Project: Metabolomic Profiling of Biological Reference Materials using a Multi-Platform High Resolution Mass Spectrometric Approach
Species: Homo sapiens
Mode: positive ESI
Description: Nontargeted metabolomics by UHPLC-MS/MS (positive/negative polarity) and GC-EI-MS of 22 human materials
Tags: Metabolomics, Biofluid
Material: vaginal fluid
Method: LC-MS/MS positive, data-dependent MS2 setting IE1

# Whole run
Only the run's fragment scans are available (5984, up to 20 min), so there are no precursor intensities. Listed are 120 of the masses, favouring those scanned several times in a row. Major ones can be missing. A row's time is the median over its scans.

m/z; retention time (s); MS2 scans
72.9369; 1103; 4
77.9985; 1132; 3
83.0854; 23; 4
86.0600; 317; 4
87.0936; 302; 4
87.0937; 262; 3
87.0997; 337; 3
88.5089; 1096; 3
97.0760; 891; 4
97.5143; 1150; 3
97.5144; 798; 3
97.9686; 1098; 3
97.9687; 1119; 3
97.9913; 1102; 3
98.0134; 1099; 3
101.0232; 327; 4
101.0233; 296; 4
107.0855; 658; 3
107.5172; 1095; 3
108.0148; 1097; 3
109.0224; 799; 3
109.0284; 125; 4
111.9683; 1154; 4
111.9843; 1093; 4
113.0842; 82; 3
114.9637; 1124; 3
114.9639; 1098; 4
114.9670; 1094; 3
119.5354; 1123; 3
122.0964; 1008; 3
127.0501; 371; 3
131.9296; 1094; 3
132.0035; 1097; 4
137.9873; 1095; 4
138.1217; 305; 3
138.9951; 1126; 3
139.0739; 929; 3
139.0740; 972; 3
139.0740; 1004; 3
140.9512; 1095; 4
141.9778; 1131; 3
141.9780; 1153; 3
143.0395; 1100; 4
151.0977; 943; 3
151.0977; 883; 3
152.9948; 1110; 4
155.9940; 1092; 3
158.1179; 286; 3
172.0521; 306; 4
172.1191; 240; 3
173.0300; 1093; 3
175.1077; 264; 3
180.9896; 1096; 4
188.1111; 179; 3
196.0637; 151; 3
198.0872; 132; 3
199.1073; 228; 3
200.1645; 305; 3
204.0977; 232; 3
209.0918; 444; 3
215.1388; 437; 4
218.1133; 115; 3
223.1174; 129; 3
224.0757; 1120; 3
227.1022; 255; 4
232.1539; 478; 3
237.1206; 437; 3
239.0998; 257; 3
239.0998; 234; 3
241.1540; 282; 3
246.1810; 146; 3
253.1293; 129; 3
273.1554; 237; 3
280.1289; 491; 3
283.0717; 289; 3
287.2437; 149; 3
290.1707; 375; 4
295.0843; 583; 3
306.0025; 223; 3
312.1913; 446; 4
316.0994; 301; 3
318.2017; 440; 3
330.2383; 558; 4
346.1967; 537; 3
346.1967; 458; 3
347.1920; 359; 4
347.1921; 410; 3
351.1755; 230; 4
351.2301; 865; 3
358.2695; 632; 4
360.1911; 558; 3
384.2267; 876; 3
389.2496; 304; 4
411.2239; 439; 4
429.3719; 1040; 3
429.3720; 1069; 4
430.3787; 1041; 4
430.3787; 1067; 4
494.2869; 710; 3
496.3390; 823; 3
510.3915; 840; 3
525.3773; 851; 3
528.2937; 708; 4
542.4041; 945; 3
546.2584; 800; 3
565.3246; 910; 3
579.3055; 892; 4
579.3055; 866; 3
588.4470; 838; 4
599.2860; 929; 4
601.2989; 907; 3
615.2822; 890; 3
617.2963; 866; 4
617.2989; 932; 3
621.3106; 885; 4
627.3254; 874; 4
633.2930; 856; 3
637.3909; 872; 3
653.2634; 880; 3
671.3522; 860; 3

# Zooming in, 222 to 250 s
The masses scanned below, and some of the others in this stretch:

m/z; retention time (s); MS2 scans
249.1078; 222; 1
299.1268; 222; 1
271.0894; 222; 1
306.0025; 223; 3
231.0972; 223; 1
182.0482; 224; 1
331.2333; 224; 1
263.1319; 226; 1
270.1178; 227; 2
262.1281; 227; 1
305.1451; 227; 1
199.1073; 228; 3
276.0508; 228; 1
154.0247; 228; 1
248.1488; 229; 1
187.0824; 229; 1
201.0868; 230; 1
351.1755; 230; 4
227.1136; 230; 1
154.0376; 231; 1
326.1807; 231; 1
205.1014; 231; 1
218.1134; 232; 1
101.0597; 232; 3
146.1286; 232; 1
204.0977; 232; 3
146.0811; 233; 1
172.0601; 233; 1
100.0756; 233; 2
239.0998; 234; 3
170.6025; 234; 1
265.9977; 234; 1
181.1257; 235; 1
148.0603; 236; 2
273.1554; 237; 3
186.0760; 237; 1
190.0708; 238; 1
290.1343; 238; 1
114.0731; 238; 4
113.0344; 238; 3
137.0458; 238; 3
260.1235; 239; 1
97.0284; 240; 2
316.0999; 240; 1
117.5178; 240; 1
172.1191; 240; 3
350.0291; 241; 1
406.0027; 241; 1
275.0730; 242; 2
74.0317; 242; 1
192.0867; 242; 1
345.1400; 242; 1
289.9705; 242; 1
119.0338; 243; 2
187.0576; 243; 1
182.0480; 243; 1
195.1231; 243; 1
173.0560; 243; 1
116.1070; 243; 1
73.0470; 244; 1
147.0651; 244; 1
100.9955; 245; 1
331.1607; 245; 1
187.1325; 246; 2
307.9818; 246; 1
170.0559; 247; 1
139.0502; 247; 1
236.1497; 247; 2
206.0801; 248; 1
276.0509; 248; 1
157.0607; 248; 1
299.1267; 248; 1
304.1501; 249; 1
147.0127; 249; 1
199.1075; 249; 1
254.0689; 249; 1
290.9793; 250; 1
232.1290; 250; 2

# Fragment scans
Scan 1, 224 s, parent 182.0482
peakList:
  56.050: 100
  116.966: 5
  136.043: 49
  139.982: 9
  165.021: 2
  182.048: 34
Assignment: Likely methionine sulfone, CS(=O)(=O)CCC(N)C(=O)O or a close isomer (C5H11NO4S, [M+H]+). Likely class: Carboxylic acids and derivatives.
Chance of each structure for C5H11NO4S [M+H]+:
  methionine sulfone, CS(=O)(=O)CCC(N)C(=O)O 0.43
  other 0.57
Peak assignments:
  56.050 C3H6N+
  136.043 C4H10NO2S+
  182.048 C5H12NO4S+ precursor

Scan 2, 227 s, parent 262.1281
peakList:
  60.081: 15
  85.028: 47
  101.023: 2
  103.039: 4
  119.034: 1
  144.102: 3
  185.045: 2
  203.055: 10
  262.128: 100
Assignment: C11H19NO6, seen as [M+H]+: CAR 4:1;O2. The places of the oxygens and of any double bond are not determined. Class: acylcarnitine.
Peak assignments:
  60.081 C3H10N+
  85.028 C4H5O2+
  101.023 C4H5O3+
  103.039 C4H7O3+
  144.102 C7H14NO2+
  185.045 C8H9O5+
  203.055 C8H11O6+
  262.128 C11H20NO6+ precursor

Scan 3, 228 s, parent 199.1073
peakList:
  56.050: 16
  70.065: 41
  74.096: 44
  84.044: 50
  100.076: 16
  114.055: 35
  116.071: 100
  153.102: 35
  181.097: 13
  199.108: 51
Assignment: The ion is C9H15N2O3+. Likely class: Carboxylic acids and derivatives.
Chance of each structure:
  NC1(C(=O)N2CCCC2C(=O)O)CC1 as [M+H]+ 0.05
  CC=C(N)C(=O)N1CCCC1C(=O)O as [M+H]+ (in silico) 0.04
  H-thr-pro-oh, CC(O)C(N)C(=O)N1CCCC1C(=O)O as [M+H-H2O]+ 0.03
  other 0.88
Peak assignments:
  56.050 C3H6N+
  70.065 C4H8N+
  74.096 C4H12N+
  84.044 C4H6NO+
  100.076 C5H10NO+
  114.055 C5H8NO2+
  116.071 C5H10NO2+
  153.102 C8H13N2O+
  181.097 C9H13N2O2+
  199.108 C9H15N2O3+ precursor

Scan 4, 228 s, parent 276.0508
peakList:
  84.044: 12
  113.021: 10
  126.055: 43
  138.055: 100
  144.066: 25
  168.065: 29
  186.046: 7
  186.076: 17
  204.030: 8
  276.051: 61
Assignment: C8H15NNaO6S+; most likely C8H15NO6S as [M+Na]+. No structure assigned. Likely class: Carboxylic acids and derivatives. This ion alone may not settle the call.
Peak assignments:
  84.044 C4H6NO+
  113.021 C3H6NaO3+
  126.055 C6H8NO2+
  138.055 C7H8NO2+
  144.066 C6H10NO3+
  168.065 C8H10NO3+
  186.076 C8H12NO4+
  204.030 C5H11NNaO4S+
  276.051 C8H15NNaO6S+ precursor

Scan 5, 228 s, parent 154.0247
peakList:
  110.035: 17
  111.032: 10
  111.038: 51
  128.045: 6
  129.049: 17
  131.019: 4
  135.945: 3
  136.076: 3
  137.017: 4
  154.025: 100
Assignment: Best ion formula, uncertain: C5H4N3O3+. This spectrum alone may not be enough to confirm it.

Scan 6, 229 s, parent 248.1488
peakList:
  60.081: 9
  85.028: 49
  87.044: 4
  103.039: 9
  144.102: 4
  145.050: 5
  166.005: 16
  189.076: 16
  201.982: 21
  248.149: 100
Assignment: acylcarnitine; CAR 4:0;O; C11H21NO5; [M+H]+. Only the carbons, unsaturation and extra oxygens of the chain are known.
Peak assignments:
  60.081 C3H10N+
  85.028 C4H5O2+
  87.044 C4H7O2+
  103.039 C4H7O3+
  144.102 C7H14NO2+
  145.050 C6H9O4+
  189.076 C8H13O5+
  248.149 C11H22NO5+ precursor

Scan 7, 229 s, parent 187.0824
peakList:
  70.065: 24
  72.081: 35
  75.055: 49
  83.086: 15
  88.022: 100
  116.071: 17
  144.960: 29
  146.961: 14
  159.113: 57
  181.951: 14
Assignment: The ion is C6H11N4O3+. This ion alone may not settle the call.

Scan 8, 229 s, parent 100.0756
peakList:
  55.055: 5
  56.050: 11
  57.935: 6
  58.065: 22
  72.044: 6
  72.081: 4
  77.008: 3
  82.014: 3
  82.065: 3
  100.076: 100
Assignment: The ion is C5H10NO+.
Peak assignments:
  55.055 C4H7+
  56.050 C3H6N+
  58.065 C3H8N+
  72.044 C3H6NO+
  72.081 C4H10N+
  82.065 C5H8N+
  100.076 C5H10NO+ precursor

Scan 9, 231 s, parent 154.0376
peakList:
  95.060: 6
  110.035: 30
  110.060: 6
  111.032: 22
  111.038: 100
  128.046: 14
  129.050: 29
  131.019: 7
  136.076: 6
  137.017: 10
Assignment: Losses from the precursor: HNCO to 111.032. Small ions: 110.035 C4H4N3O+. No confident formula. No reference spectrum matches.

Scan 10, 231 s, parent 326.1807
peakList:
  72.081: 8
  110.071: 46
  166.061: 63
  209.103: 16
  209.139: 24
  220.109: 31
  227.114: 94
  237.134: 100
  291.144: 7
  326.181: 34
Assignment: Tentatively CC(NC(=O)C(Cc1cnc[nH]1)NC(=O)C(N)C(C)C)C(=O)O or a related isomer (C14H23N5O4, [M+H]+). Likely class: Polypeptides.
Peak assignments:
  72.081 C4H10N+
  110.071 C5H8N3+
  166.061 C7H8N3O2+
  209.103 C9H13N4O2+
  209.139 C10H17N4O+
  220.109 C11H14N3O2+
  227.114 C9H15N4O3+
  237.134 C11H17N4O2+
  291.144 C14H19N4O3+
  326.181 C14H24N5O4+ precursor

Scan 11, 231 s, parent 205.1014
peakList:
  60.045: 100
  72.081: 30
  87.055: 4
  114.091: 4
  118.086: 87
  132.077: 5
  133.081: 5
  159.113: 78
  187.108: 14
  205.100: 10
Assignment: C7H14N3O4+; most likely C7H13N3O4 as [M+H]+. No structure assigned. What was isolated is the M+1 isotope of that ion.

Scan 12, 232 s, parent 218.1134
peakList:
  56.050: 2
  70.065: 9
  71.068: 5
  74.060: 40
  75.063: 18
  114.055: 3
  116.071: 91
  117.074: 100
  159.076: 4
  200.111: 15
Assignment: Small ions: 116.071 C5H10NO2+, 74.060 C3H8NO+, 70.065 C4H8N+. No confident formula. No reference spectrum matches.

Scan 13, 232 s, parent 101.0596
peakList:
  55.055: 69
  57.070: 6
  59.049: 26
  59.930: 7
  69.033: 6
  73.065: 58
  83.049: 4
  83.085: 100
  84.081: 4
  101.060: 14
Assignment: C5H9O2+; most likely C5H8O2 as [M+H]+. No structure assigned.
Chance of each structure for C5H8O2 [M+H]+:
  Methyl methacrylate, C=C(C)C(=O)OC 0.26
  Tiglic acid, CC=C(C)C(=O)O 0.05
  other 0.69
Peak assignments:
  55.055 C4H7+
  57.070 C4H9+
  59.049 C3H7O+
  69.033 C4H5O+
  73.065 C4H9O+
  83.049 C5H7O+
  101.060 C5H9O2+ precursor

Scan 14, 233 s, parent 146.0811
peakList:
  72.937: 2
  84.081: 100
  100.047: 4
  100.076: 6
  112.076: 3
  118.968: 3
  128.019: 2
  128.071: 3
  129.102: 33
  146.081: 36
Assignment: C6H12NO3+; most likely C6H11NO3 as [M+H]+. No structure assigned.
Peak assignments:
  84.081 C5H10N+
  100.076 C5H10NO+
  146.081 C6H12NO3+ precursor

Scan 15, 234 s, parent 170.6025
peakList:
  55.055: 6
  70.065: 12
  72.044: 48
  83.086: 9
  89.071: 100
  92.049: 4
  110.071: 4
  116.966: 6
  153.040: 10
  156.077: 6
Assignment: No confident formula. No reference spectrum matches.

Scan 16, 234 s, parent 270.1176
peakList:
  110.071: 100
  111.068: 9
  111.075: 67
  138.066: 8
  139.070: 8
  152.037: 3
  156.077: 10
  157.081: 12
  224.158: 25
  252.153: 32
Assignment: Best ion formula, uncertain: C9H20NO8+. This ion alone may not settle the call.

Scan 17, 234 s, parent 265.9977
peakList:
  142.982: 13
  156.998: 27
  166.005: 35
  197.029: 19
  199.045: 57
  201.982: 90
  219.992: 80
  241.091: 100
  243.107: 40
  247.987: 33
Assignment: Best ion formula, uncertain: C9H10Cl2NO4+. Some main peaks are unassigned, so the spectrum may be mixed.

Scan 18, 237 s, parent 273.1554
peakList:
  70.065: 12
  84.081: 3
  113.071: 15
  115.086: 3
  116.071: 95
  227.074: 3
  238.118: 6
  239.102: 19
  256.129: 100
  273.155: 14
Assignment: C11H21N4O4+; most likely C11H20N4O4 as [M+H]+. No structure assigned. Likely class: Carboxylic acids and derivatives.
Chance of each structure for C11H20N4O4 [M+H]+:
  NC(=O)NCCCC(N)C(=O)N1CCCC1C(=O)O (in silico) 0.17
  other 0.83
Peak assignments:
  70.065 C4H8N+
  113.071 C5H9N2O+
  116.071 C5H10NO2+
  238.118 C11H16N3O3+
  256.129 C11H18N3O4+
  273.155 C11H21N4O4+ precursor

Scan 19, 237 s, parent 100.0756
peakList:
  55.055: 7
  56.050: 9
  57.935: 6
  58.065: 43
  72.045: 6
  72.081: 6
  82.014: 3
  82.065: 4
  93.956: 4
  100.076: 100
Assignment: The ion is C5H10NO+.
Peak assignments:
  55.055 C4H7+
  56.050 C3H6N+
  58.065 C3H8N+
  72.045 C3H6NO+
  72.081 C4H10N+
  82.065 C5H8N+
  100.076 C5H10NO+ precursor

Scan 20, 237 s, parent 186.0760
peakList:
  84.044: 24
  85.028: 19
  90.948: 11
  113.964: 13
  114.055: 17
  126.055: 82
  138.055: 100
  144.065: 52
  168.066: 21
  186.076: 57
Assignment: The ion is C8H12NO4+.
Peak assignments:
  84.044 C4H6NO+
  85.028 C4H5O2+
  114.055 C5H8NO2+
  126.055 C6H8NO2+
  138.055 C7H8NO2+
  144.065 C6H10NO3+
  168.066 C8H10NO3+
  186.076 C8H12NO4+ precursor

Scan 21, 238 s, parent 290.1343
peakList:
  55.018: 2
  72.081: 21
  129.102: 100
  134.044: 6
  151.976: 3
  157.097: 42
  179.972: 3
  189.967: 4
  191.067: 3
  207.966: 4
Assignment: C11H20N3O6+; most likely C11H19N3O6 as [M+H]+. No structure assigned.
Chance of each structure for C11H19N3O6 [M+H]+:
  Val-Gly-Asp, CC(C)C(N)C(=O)NCC(=O)NC(CC(=O)O)C(=O)O 0.50
  other 0.50
Peak assignments:
  72.081 C4H10N+
  129.102 C6H13N2O+
  134.044 C4H8NO4+
  157.097 C7H13N2O2+

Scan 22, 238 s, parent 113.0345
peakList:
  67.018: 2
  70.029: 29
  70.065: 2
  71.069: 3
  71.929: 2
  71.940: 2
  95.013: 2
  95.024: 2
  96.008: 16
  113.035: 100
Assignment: Tentatively Uracil, O=c1cc[nH]c(=O)[nH]1 (C4H4N2O2, [M+H]+).
Chance of each structure for C4H4N2O2 [M+H]+:
  Uracil, O=c1cc[nH]c(=O)[nH]1 0.61
  other 0.39
Peak assignments:
  70.029 C3H4NO+
  95.024 C4H3N2O+
  96.008 C4H2NO2+
  113.035 C4H5N2O2+ precursor

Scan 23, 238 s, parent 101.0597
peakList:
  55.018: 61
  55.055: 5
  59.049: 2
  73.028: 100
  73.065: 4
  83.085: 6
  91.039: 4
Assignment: C5H9O2+; most likely C5H8O2 as [M+H]+. No structure assigned. Likely class: Carboxylic acids and derivatives.
Chance of each structure:
  Ethyl lactate, CCOC(=O)C(C)O as [M+H-H2O]+ 0.06
  Cyclobutanecarboxylic acid, O=C(O)C1CCC1 as [M+H]+ 0.05
  Ethyl acrylate, C=CC(=O)OCC as [M+H]+ 0.04
  other 0.85
Peak assignments:
  55.018 C3H3O+
  55.055 C4H7+
  73.028 C3H5O2+

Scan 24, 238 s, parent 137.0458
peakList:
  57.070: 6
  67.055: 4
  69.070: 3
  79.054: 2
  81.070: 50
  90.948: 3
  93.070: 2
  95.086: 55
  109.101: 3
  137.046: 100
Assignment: C5H5N4O+; most likely C5H4N4O as [M+H]+. No structure assigned.

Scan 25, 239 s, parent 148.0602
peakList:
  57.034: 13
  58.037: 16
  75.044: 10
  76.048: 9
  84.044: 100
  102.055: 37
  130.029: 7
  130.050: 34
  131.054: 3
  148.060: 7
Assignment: Likely glutamic acid, NC(CCC(=O)O)C(=O)O or a close isomer (C5H9NO4, [M+H]+). Likely class: Carboxylic acids and derivatives.
Chance of each structure for C5H9NO4 [M+H]+:
  glutamic acid, NC(CCC(=O)O)C(=O)O 0.45
  other 0.55
Peak assignments:
  57.034 C3H5O+
  75.044 C3H7O2+
  84.044 C4H6NO+
  102.055 C4H8NO2+
  130.050 C5H8NO3+
  148.060 C5H10NO4+ precursor

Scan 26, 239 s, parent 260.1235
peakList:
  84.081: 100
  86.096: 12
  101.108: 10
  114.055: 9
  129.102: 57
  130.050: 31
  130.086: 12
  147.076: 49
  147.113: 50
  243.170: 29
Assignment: Best ion formula, uncertain: C10H18N3O5+. This ion alone may not settle the call.
Peak assignments:
  84.081 C5H10N+
  86.096 C5H12N+
  101.108 C5H13N2+
  114.055 C5H8NO2+
  129.102 C6H13N2O+
  130.050 C5H8NO3+
  130.086 C6H12NO2+
  147.076 C5H11N2O3+
  147.113 C6H15N2O2+

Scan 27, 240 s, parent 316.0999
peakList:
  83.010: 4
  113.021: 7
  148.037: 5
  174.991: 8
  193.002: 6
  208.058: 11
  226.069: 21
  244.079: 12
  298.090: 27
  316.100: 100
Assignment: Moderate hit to N-Acetylmuramic Acid, OC1OC(CO)C(O)C(OC(C)C(=O)O)C1N=C(C)O; C11H19NO8 as [M+Na]+. The formula is firmer than the structure. (Organic oxygen compounds / Organooxygen compounds).
Peak assignments:
  83.010 C2H4NaO2+
  113.021 C3H6NaO3+
  148.037 C6H7NNaO2+
  208.058 C8H11NNaO4+
  226.069 C8H13NNaO5+
  244.079 C8H15NNaO6+
  298.090 C11H17NNaO7+
  316.100 C11H19NNaO8+ precursor

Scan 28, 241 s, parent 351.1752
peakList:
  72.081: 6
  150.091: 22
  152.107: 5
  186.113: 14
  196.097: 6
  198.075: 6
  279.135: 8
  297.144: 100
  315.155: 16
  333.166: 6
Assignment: C14H27N2O8+; most likely C14H26N2O8 as [M+H]+. No structure assigned. Likely class: Carboxylic acids and derivatives.
Peak assignments:
  72.081 C4H10N+
  150.091 C9H12NO+
  152.107 C9H14NO+
  186.113 C9H16NO3+
  279.135 C14H19N2O4+
  297.144 C14H21N2O5+
  315.155 C14H23N2O6+
  333.166 C14H25N2O7+

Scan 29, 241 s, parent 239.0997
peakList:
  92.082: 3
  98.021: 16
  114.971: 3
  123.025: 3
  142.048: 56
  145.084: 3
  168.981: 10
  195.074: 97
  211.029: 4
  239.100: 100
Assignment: C9H16N2NaO4+; most likely C9H16N2O4 as [M+Na]+. No structure assigned. Likely class: Carboxylic acids and derivatives.
Chance of each structure for C9H16N2O4 [M+Na]+:
  H-thr-pro-oh, CC(O)C(N)C(=O)N1CCCC1C(=O)O 0.44
  prolylthreonine, CC(O)C(NC(=O)C1CCCN1)C(=O)O 0.07
  other 0.49
Peak assignments:
  98.021 C2H5NNaO2+
  142.048 C4H9NNaO3+
  195.074 C7H12N2NaO3+
  239.100 C9H16N2NaO4+ precursor

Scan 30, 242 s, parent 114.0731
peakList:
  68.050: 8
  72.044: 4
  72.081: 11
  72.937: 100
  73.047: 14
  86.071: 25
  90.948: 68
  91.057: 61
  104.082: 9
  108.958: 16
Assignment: No confident formula. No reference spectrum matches.

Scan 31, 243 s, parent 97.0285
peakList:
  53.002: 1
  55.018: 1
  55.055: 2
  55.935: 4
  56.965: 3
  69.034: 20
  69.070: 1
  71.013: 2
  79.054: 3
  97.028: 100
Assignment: C5H5O2+; most likely C5H4O2 as [M+H]+. No structure assigned.
Chance of each structure for C5H4O2 [M+H]+:
  4-Pyrone, O=c1ccocc1 0.07
  4-Cyclopentene-1,3-dione, O=C1C=CC(=O)C1 0.04
  2-Pyrone, O=c1cccco1 0.04
  C#CC(=O)C=CO (in silico) 0.03
  other 0.82
Peak assignments:
  53.002 C3HO+
  55.018 C3H3O+
  69.034 C4H5O+
  71.013 C3H3O2+
  97.028 C5H5O2+ precursor

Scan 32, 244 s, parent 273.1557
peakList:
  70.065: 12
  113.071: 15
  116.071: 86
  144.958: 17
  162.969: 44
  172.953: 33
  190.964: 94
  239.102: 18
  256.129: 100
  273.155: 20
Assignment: C11H21N4O4+; most likely C11H20N4O4 as [M+H]+. No structure assigned.

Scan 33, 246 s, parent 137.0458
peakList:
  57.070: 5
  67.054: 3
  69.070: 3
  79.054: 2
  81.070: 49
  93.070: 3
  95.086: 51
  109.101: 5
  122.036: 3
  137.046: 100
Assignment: C5H5N4O+; most likely C5H4N4O as [M+H]+. No structure assigned.

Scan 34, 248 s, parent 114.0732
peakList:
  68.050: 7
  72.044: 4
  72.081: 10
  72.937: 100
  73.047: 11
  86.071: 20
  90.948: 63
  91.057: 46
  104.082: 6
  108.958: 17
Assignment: No confident formula. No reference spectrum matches.

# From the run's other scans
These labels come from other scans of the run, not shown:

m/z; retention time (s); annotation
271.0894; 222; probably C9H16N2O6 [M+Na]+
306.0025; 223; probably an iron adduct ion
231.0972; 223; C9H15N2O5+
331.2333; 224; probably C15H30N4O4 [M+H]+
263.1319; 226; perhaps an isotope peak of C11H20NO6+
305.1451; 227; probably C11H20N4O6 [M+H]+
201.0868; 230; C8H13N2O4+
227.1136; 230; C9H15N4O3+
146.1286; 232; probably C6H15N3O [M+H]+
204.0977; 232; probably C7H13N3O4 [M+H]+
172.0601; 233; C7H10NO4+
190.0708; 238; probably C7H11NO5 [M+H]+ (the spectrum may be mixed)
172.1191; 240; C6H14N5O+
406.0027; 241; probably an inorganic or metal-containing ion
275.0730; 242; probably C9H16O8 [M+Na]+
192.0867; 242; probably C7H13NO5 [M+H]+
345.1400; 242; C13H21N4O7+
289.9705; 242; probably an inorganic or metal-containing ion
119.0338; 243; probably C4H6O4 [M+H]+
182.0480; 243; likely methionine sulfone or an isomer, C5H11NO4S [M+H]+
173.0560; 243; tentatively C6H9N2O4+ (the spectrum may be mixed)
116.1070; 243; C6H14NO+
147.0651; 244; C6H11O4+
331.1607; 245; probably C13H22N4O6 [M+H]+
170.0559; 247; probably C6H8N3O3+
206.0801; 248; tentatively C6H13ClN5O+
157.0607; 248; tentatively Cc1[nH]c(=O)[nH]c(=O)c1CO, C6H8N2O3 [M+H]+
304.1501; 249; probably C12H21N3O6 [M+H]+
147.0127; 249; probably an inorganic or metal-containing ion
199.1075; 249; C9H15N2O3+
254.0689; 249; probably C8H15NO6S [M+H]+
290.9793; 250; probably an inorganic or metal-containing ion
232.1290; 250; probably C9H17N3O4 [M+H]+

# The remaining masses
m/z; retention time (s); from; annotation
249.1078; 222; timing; probably [M+H]+ of the molecule that gives 271.0894 (C9H16N2O6)
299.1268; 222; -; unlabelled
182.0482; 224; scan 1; likely methionine sulfone or an isomer, C5H11NO4S [M+H]+
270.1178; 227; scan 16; tentatively C9H20NO8+
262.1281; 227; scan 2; putatively CAR 4:1;O2, C11H19NO6 [M+H]+
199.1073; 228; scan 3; C9H15N2O3+
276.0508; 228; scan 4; probably C8H15NO6S [M+Na]+
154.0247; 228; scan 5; tentatively C5H4N3O3+
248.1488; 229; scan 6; CAR 4:0;O, C11H21NO5 [M+H]+
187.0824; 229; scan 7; probably C6H11N4O3+
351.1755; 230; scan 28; probably C14H26N2O8 [M+H]+
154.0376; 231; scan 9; unlabelled
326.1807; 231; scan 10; tentatively CC(NC(=O)C(Cc1cnc[nH]1)NC(=O)C(N)C(C)C)C(=O)O or an isomer, C14H23N5O4 [M+H]+
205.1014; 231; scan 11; perhaps an isotope peak of C7H14N3O4+
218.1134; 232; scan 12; unlabelled
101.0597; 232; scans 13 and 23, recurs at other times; probably C5H8O2 [M+H]+ (perhaps background, or a peak's tail)
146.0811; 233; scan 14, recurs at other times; probably C6H11NO3 [M+H]+ (perhaps background, or a peak's tail)
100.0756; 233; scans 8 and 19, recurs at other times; C5H10NO+ (perhaps background, or a peak's tail)
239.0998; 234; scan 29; probably C9H16N2O4 [M+Na]+
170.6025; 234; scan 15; unlabelled
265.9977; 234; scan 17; tentatively C9H10Cl2NO4+ (the spectrum may be mixed)
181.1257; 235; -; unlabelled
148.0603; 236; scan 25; likely glutamic acid or an isomer, C5H9NO4 [M+H]+
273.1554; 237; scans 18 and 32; probably C11H20N4O4 [M+H]+
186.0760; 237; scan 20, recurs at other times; C8H12NO4+ (perhaps background, or a peak's tail)
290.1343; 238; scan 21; probably C11H19N3O6 [M+H]+
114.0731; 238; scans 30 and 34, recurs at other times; unlabelled (perhaps background, or a peak's tail)
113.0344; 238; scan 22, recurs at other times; tentatively Uracil, C4H4N2O2 [M+H]+ (perhaps background, or a peak's tail)
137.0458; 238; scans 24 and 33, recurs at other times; probably C5H4N4O [M+H]+ (perhaps background, or a peak's tail)
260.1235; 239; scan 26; tentatively C10H18N3O5+
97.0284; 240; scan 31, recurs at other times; probably C5H4O2 [M+H]+ (perhaps background, or a peak's tail)
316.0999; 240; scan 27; tentatively N-Acetylmuramic Acid or an isomer, C11H19NO8 [M+Na]+
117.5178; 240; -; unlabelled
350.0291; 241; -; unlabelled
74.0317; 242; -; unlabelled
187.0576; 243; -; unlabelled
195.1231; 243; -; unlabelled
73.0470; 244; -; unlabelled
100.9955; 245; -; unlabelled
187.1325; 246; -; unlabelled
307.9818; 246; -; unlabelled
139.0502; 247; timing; probably [M+H-H2O]+ of the molecule that gives 157.0607 (tentatively Cc1[nH]c(=O)[nH]c(=O)c1CO)
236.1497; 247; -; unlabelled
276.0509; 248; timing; probably [M+Na]+ of the molecule that gives 254.0689 (C8H15NO6S)
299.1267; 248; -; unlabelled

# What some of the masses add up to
- At 222 s, 2 masses probably come from one molecule, C9H16N2O6: 271.0894 [M+Na]+ and 249.1078 [M+H]+.
- At 248 s, 2 masses probably come from one molecule, tentatively Cc1[nH]c(=O)[nH]c(=O)c1CO (C6H8N2O3): 157.0607 [M+H]+ and 139.0502 [M+H-H2O]+.
- At 249 s, 2 masses probably come from one molecule, C8H15NO6S: 254.0689 [M+H]+ and 276.0509 [M+Na]+.